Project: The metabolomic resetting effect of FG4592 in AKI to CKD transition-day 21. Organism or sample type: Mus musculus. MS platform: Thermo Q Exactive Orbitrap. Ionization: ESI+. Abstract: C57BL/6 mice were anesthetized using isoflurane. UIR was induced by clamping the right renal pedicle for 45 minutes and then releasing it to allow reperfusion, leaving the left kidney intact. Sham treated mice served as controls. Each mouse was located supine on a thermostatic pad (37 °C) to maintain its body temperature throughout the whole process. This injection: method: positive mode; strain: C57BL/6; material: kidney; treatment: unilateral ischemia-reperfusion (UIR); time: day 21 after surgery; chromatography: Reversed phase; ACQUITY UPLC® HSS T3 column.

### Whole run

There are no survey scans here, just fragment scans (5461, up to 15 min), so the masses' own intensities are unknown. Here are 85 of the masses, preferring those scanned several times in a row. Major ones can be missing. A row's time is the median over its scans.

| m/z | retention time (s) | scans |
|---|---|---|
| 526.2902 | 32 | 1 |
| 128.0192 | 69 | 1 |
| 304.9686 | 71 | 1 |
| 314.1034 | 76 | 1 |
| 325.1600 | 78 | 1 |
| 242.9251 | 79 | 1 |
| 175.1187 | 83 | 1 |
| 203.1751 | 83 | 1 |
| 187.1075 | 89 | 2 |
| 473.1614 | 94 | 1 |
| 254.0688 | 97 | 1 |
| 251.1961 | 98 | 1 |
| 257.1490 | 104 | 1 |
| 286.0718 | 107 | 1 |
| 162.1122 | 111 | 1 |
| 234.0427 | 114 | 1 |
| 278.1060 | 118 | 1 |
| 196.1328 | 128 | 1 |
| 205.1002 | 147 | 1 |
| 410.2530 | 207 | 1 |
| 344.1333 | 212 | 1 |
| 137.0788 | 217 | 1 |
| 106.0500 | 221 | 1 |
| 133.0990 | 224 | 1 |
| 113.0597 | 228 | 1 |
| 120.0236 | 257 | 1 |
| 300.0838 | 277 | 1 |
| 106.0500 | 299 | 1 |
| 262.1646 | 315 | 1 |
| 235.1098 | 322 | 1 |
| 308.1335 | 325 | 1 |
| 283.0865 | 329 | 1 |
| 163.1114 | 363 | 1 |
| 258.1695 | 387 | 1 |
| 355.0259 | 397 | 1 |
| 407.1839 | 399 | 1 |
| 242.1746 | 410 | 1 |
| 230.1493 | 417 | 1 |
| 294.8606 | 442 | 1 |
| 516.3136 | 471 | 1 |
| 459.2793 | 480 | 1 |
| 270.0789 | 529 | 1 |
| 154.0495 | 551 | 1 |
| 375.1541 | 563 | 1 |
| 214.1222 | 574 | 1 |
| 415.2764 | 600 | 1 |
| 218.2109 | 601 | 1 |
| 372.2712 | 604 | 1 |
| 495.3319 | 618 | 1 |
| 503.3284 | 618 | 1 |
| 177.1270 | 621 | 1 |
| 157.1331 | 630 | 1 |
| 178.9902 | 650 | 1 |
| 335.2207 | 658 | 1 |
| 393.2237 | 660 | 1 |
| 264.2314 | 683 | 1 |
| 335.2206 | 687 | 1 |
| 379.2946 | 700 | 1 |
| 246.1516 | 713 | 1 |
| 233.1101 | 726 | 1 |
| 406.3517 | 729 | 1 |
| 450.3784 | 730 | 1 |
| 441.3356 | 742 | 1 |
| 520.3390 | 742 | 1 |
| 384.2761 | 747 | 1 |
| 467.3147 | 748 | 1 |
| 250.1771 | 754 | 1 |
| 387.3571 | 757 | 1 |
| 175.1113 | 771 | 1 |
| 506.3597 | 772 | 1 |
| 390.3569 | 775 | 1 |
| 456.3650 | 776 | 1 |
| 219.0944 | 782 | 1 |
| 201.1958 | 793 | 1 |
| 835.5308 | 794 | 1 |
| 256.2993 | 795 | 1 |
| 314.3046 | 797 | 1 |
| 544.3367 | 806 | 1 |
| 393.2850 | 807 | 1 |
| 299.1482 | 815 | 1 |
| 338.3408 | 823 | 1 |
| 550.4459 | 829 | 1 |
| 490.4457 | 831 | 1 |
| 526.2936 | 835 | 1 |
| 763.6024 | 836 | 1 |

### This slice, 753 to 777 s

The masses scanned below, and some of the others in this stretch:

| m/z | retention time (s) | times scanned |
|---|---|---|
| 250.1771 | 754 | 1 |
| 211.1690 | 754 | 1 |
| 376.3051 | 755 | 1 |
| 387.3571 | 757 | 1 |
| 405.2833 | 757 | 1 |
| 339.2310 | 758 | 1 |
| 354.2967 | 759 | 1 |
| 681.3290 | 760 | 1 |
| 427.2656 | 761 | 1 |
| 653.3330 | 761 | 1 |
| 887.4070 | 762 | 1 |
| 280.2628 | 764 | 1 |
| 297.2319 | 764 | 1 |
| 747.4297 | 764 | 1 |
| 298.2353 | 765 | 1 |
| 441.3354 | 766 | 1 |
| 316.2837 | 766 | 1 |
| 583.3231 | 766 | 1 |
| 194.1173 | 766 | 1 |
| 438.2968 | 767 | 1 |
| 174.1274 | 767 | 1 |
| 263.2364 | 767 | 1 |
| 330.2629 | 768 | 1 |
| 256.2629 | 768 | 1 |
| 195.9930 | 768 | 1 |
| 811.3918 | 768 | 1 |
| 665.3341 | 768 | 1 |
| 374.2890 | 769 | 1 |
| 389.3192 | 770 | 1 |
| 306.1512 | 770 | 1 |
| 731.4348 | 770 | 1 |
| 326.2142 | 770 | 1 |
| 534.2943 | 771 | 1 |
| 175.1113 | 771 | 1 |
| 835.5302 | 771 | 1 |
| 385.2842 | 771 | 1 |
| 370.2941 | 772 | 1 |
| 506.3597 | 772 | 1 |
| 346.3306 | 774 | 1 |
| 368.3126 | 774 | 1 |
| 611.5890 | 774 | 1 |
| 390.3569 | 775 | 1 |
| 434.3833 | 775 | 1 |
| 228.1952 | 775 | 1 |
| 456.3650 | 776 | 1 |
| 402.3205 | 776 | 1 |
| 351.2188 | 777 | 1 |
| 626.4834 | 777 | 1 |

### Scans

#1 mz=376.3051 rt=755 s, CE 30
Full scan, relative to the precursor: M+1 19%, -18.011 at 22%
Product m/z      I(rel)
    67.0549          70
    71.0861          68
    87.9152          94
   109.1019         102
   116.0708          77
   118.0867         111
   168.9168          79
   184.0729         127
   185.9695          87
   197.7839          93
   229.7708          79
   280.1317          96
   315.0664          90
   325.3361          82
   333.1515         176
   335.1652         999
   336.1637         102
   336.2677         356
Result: Low-mass fragments fit 118.0867 C5H12NO2+, 116.0708 C5H10NO2+, 71.0861 C5H11+.

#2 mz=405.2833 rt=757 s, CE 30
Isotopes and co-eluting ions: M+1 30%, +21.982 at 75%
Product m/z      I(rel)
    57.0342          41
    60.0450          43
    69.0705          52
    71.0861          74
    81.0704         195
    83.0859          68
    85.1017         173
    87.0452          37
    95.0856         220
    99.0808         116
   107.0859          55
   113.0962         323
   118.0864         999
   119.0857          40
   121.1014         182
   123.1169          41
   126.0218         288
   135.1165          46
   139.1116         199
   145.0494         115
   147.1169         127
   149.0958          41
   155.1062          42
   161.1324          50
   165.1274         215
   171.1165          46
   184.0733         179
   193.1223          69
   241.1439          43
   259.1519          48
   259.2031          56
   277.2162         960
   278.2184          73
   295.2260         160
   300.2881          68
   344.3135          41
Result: Low-mass fragments fit 165.1274 C11H17O+, 147.1169 C11H15+, 139.1116 C9H15O+, 121.1014 C9H13+, 118.0864 C5H12NO2+, 113.0962 C7H13O+, 107.0859 C8H11+, 99.0808 C6H11O+, 95.0856 C7H11+, 85.1017 C6H13+, 83.0859 C6H11+, 81.0704 C6H9+, 71.0861 C5H11+, 69.0705 C5H9+.

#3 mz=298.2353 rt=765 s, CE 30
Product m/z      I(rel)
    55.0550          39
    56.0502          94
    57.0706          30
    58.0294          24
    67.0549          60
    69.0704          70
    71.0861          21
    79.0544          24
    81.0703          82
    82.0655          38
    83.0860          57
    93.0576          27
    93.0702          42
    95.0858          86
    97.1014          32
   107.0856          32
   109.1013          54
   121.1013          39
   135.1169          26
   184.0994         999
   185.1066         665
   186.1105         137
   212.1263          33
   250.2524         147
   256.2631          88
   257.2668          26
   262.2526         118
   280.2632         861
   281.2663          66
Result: The ion is C20H29N2+. The selected precursor is its M+1 isotope peak. The spectrum may be mixed.

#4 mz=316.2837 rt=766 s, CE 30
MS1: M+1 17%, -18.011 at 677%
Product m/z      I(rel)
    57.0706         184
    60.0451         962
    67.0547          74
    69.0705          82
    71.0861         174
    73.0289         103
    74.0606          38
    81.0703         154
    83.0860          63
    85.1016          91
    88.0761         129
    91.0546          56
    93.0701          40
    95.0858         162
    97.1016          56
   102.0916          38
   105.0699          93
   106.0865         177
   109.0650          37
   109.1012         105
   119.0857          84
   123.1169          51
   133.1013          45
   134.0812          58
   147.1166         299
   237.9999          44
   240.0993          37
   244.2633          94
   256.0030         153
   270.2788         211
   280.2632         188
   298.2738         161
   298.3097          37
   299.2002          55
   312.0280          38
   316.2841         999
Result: C18H38NO3+; most likely C18H37NO3 as [M+H]+. No structure assigned.
Peak formulas, by exact mass:
- 57.0706 C4H9+
- 60.0451 C2H6NO+
- 67.0547 C5H7+
- 69.0705 C5H9+
- 71.0861 C5H11+
- 73.0289 C3H5O2+
- 81.0703 C6H9+
- 83.0860 C6H11+
- 85.1016 C6H13+
- 88.0761 C4H10NO+
- 91.0546 C7H7+
- 93.0701 C7H9+
- 95.0858 C7H11+
- 97.1016 C7H13+
- 105.0699 C8H9+
- 106.0865 C4H12NO2+
- 109.1012 C8H13+
- 119.0857 C9H11+
- 123.1169 C9H15+
- 133.1013 C10H13+
- 134.0812 C5H12NO3+ (C13H26 lost)
- 147.1166 C11H15+
- 244.2633 C15H34NO+ (C3H4O2 lost)
- 270.2788 C17H36NO+ (CH2O2 lost)
- 280.2632 C18H34NO+ (2 H2O lost)
- 298.2738 C18H36NO2+ (H2O lost)
- 316.2841 precursor

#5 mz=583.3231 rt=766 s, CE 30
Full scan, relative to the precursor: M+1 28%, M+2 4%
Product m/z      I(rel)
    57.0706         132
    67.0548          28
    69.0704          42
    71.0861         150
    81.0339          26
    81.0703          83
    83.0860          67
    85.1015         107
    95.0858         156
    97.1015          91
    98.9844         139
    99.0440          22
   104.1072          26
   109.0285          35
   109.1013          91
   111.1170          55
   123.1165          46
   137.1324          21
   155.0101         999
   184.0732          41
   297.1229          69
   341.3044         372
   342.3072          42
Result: Probably LPI 18:0, C27H53O12P, as [M+H-H2O]+.
Peak formulas, by exact mass:
- 57.0706 C4H9+
- 69.0704 C5H9+
- 71.0861 C5H11+
- 81.0703 C6H9+
- 83.0860 C6H11+
- 85.1015 C6H13+
- 95.0858 C7H11+
- 97.1015 C7H13+
- 98.9844 H4O4P+
- 109.1013 C8H13+
- 111.1170 C8H15+
- 123.1165 C9H15+
- 155.0101 C3H8O5P+

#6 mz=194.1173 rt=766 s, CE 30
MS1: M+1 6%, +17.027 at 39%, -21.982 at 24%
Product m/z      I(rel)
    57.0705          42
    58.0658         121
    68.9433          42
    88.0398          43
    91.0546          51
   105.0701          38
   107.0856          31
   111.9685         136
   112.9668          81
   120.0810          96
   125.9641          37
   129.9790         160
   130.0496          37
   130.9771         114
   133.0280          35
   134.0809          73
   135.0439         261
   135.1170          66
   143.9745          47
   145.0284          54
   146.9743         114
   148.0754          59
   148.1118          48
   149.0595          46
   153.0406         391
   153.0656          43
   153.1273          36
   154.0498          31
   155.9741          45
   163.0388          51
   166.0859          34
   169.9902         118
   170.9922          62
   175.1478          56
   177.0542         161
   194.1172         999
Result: Best ion formula, uncertain: C11H16NO2+.

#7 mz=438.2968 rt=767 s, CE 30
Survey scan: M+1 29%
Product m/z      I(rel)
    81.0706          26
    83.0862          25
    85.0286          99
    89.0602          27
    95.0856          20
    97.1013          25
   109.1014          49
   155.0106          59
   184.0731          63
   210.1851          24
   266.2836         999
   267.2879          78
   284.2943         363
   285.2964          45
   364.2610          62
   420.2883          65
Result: The ion is C21H45NO6P+.

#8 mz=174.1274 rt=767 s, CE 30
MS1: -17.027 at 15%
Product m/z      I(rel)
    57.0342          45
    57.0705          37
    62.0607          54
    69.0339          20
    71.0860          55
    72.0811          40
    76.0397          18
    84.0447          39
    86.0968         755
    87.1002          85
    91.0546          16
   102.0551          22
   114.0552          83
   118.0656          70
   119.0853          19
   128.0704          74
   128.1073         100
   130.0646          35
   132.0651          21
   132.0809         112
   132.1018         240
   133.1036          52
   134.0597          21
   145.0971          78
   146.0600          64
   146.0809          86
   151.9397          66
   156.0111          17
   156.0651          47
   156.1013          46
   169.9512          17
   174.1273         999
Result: Best ion formula, uncertain: C12H16N+.
Peak formulas, by exact mass:
- 57.0705 C4H9+ (C8H7N lost)
- 71.0860 C5H11+ (C7H5N lost)
- 72.0811 C4H10N+ (C8H6 lost)
- 86.0968 C5H12N+ (C7H4 lost)
- 118.0656 C8H8N+ (C4H8 lost)
- 130.0646 C9H8N+ (C3H8 lost)
- 132.0809 C9H10N+ (C3H6 lost)
- 174.1273 precursor
Possible structures for C12H15N [M+H]+ (probability):
- 3-(2-methylpropyl)-1H-indole, CC(C)Cc1c[nH]c2ccccc12: 0.13
- 3-butyl-1H-indole, CCCCc1c[nH]c2ccccc12: 0.06
- none of these: 0.81

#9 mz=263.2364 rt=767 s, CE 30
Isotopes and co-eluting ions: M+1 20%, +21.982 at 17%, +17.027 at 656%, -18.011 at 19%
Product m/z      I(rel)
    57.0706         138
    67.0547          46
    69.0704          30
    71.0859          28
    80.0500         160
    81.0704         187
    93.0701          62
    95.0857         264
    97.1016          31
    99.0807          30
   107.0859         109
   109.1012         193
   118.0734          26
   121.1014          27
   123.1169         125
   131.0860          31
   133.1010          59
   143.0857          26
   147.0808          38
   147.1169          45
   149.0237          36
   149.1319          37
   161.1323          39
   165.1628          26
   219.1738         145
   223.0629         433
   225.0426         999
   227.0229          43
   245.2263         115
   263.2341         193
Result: The ion is C18H31O+.

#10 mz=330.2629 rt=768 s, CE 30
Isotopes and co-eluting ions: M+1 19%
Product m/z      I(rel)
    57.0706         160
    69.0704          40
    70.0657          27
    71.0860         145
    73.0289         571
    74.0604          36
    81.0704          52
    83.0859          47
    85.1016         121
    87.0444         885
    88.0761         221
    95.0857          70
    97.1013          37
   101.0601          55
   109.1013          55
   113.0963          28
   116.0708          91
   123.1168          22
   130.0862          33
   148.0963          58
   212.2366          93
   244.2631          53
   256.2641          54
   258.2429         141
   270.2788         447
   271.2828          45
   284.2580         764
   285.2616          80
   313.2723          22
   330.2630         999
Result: C18H36NO4+; most likely C18H35NO4 as [M+H]+. No structure assigned.
Peak formulas, by exact mass:
- 57.0706 C4H9+
- 69.0704 C5H9+
- 71.0860 C5H11+
- 73.0289 C3H5O2+
- 74.0604 C3H8NO+
- 81.0704 C6H9+
- 83.0859 C6H11+
- 85.1016 C6H13+
- 87.0444 C4H7O2+
- 88.0761 C4H10NO+
- 95.0857 C7H11+
- 97.1013 C7H13+
- 101.0601 C5H9O2+
- 109.1013 C8H13+
- 116.0708 C5H10NO2+
- 148.0963 C6H14NO3+ (C12H22O lost)
- 244.2631 C15H34NO+ (C3H2O3 lost)
- 256.2641 C16H34NO+ (C2H2O3 lost)
- 258.2429 C15H32NO2+ (C3H4O2 lost)
- 284.2580 C17H34NO2+ (CH2O2 lost)
- 330.2630 precursor

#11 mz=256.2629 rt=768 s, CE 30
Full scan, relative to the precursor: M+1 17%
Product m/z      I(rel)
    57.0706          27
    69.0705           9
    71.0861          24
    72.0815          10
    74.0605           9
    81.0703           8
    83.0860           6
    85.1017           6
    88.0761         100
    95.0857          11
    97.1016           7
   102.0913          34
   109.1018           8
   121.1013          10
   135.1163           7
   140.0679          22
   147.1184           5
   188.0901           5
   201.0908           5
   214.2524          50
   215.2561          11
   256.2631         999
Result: [M+H]+ of C16H33NO; probably Palmitamide, CCCCCCCCCCCCCCCC(N)=O or a near isomer. Class: Fatty Acyls.
Peak formulas, by exact mass:
- 57.0706 C4H9+ (C12H25NO lost)
- 69.0705 C5H9+ (C11H25NO lost)
- 71.0861 C5H11+ (C11H23NO lost)
- 72.0815 C4H10N+ (C12H24O lost)
- 74.0605 C3H8NO+ (C13H26 lost)
- 81.0703 C6H9+
- 83.0860 C6H11+ (C10H23NO lost)
- 85.1017 C6H13+ (C10H21NO lost)
- 88.0761 C4H10NO+ (C12H24 lost)
- 95.0857 C7H11+
- 97.1016 C7H13+ (C9H21NO lost)
- 102.0913 C5H12NO+ (C11H22 lost)
- 109.1018 C8H13+
- 121.1013 C9H13+
- 135.1163 C10H15+
- 214.2524 C14H32N+ (C2H2O lost)
- 256.2631 precursor

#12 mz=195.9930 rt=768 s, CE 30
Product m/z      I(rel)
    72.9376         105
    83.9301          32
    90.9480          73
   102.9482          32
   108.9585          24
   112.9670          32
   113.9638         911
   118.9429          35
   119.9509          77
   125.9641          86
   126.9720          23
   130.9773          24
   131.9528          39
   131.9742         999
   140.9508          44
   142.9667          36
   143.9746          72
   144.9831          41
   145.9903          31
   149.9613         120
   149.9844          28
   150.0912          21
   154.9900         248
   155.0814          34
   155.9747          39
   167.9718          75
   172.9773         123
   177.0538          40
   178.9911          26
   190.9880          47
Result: Likely inorganic or metal-containing ion.

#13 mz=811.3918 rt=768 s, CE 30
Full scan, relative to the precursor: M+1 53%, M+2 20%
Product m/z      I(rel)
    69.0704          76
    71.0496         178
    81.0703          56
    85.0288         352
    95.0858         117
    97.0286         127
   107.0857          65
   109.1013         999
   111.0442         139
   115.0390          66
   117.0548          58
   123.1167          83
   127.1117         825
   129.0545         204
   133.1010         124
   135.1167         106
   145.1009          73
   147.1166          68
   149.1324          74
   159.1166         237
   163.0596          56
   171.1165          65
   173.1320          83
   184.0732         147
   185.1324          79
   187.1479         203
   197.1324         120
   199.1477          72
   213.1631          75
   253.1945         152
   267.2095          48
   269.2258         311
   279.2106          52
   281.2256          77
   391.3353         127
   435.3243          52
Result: Low-mass fragments fit 149.1324 C11H17+, 135.1167 C10H15+, 133.1010 C10H13+, 129.0545 C6H9O3+, 127.1117 C8H15O+, 123.1167 C9H15+, 117.0548 C5H9O3+, 115.0390 C5H7O3+, 111.0442 C6H7O2+, 109.1013 C8H13+, 107.0857 C8H11+, 97.0286 C5H5O2+, 95.0858 C7H11+, 85.0288 C4H5O2+, 81.0703 C6H9+, 71.0496 C4H7O+, 69.0704 C5H9+.

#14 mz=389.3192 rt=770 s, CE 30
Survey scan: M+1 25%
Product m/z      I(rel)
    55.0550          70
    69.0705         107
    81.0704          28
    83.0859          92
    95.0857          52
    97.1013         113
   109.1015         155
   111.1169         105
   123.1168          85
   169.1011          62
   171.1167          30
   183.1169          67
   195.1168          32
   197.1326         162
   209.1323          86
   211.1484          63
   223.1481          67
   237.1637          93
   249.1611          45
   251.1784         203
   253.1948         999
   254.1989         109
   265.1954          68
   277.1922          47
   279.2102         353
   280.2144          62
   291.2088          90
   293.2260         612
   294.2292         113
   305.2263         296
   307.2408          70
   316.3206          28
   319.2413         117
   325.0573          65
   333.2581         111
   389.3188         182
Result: Best ion formula, uncertain: C29H41+. Another ion of the same compound would help confirm this.
Peak formulas, by exact mass:
- 55.0550 C4H7+
- 69.0705 C5H9+
- 83.0859 C6H11+
- 95.0857 C7H11+
- 97.1013 C7H13+
- 109.1015 C8H13+
- 111.1169 C8H15+
- 123.1168 C9H15+
- 169.1011 C13H13+
- 183.1169 C14H15+
- 197.1326 C15H17+ (C14H24 lost)
- 209.1323 C16H17+ (C13H24 lost)
- 211.1484 C16H19+ (C13H22 lost)
- 223.1481 C17H19+ (C12H22 lost)
- 237.1637 C18H21+ (C11H20 lost)
- 253.1948 C19H25+ (C10H16 lost)
- 265.1954 C20H25+ (C9H16 lost)
- 293.2260 C22H29+ (C7H12 lost)
- 305.2263 C23H29+ (C6H12 lost)
- 333.2581 C25H33+ (C4H8 lost)
- 389.3188 precursor

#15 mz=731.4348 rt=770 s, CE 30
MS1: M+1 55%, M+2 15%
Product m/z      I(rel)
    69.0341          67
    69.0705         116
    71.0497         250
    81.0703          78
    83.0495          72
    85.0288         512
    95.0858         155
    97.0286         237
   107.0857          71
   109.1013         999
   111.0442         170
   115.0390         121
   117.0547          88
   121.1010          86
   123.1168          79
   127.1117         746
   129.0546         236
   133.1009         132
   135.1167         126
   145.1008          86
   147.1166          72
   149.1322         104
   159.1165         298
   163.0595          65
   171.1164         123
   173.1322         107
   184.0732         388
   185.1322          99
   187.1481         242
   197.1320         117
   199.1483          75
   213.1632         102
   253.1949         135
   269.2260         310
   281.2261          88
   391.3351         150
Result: Low-mass fragments fit 147.1166 C11H15+, 135.1167 C10H15+, 133.1009 C10H13+, 129.0546 C6H9O3+, 127.1117 C8H15O+, 123.1168 C9H15+, 121.1010 C9H13+, 117.0547 C5H9O3+, 115.0390 C5H7O3+, 111.0442 C6H7O2+, 109.1013 C8H13+, 107.0857 C8H11+, 97.0286 C5H5O2+, 95.0858 C7H11+, 85.0288 C4H5O2+, 83.0495 C5H7O+, 81.0703 C6H9+, 71.0497 C4H7O+, 69.0705 C5H9+, 69.0341 C4H5O+.

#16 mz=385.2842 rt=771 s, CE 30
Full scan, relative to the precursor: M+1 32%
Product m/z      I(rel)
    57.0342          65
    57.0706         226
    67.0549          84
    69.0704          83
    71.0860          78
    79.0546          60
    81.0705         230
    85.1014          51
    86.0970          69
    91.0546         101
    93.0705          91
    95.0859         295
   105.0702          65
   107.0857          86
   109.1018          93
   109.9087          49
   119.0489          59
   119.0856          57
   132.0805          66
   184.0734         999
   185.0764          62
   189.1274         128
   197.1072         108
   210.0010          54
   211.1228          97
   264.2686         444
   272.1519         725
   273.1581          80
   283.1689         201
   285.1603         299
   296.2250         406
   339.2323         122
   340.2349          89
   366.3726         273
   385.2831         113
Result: Low-mass fragments fit 119.0856 C9H11+, 119.0489 C8H7O+, 109.1018 C8H13+, 107.0857 C8H11+, 105.0702 C8H9+, 95.0859 C7H11+, 93.0705 C7H9+, 91.0546 C7H7+, 86.0970 C5H12N+, 85.1014 C6H13+, 81.0705 C6H9+, 79.0546 C6H7+, 71.0860 C5H11+, 69.0704 C5H9+.

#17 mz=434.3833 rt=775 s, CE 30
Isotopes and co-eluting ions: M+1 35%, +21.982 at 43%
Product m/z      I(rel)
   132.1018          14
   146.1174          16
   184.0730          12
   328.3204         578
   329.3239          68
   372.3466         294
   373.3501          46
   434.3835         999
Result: The ion is C24H52NO5+.

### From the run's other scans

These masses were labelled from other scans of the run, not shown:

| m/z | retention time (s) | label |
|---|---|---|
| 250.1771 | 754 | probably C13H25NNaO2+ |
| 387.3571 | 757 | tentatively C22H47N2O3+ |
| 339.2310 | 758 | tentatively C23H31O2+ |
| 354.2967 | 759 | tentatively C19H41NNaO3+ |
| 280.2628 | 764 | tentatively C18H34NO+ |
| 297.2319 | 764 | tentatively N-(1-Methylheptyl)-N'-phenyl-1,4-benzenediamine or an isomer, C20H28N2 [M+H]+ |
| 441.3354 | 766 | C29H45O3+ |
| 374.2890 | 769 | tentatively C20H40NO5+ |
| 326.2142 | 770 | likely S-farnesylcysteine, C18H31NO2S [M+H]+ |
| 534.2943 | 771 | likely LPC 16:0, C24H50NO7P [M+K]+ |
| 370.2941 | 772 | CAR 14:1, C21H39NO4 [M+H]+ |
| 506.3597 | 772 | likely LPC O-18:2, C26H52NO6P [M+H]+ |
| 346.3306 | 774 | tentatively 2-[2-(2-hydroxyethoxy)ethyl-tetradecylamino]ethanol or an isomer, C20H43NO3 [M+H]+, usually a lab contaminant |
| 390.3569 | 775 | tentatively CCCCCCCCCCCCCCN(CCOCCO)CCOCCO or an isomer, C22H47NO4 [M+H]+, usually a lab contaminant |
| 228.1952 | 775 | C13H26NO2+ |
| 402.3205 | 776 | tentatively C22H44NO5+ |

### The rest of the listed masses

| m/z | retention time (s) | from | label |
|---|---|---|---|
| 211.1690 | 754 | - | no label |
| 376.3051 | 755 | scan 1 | no label |
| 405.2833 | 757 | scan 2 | no label |
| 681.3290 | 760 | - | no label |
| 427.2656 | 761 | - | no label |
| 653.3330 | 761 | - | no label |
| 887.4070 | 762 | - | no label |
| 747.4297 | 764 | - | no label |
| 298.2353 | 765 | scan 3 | perhaps an isotope peak of C20H29N2+ |
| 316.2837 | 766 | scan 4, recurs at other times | probably C18H37NO3 [M+H]+ (perhaps background, or a peak's tail) |
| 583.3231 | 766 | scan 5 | likely LPI 18:0, C27H53O12P [M+H-H2O]+ |
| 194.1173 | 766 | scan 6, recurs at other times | tentatively C11H16NO2+ (perhaps background, or a peak's tail) |
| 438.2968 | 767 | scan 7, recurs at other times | probably C21H45NO6P+ (perhaps background, or a peak's tail) |
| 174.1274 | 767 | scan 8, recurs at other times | tentatively C12H16N+ (perhaps background, or a peak's tail) |
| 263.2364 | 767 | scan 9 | probably C18H31O+ |
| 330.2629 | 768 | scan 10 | probably C18H35NO4 [M+H]+ |
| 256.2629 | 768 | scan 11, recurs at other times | likely Palmitamide or an isomer, C16H33NO [M+H]+, usually a lab contaminant (perhaps background, or a peak's tail) |
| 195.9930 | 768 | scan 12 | probably an inorganic or metal-containing ion |
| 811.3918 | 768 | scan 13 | no label |
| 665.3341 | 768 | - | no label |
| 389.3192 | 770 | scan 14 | tentatively C29H41+ |
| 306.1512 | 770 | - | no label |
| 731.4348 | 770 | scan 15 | no label |
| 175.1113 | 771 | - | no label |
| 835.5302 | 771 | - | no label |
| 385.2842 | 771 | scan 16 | no label |
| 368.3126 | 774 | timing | probably [M+Na]+ of the molecule that gives 346.3306 (C20H43NO3), usually a lab contaminant |
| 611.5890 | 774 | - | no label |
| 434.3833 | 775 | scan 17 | probably C24H52NO5+ |
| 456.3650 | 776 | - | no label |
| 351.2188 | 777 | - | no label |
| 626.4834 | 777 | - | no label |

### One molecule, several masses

- At 774 s, 2 masses probably come from one molecule, tentatively 2-[2-(2-hydroxyethoxy)ethyl-tetradecylamino]ethanol or an isomer (C20H43NO3), usually a lab contaminant: 346.3306 [M+H]+ and 368.3126 [M+Na]+.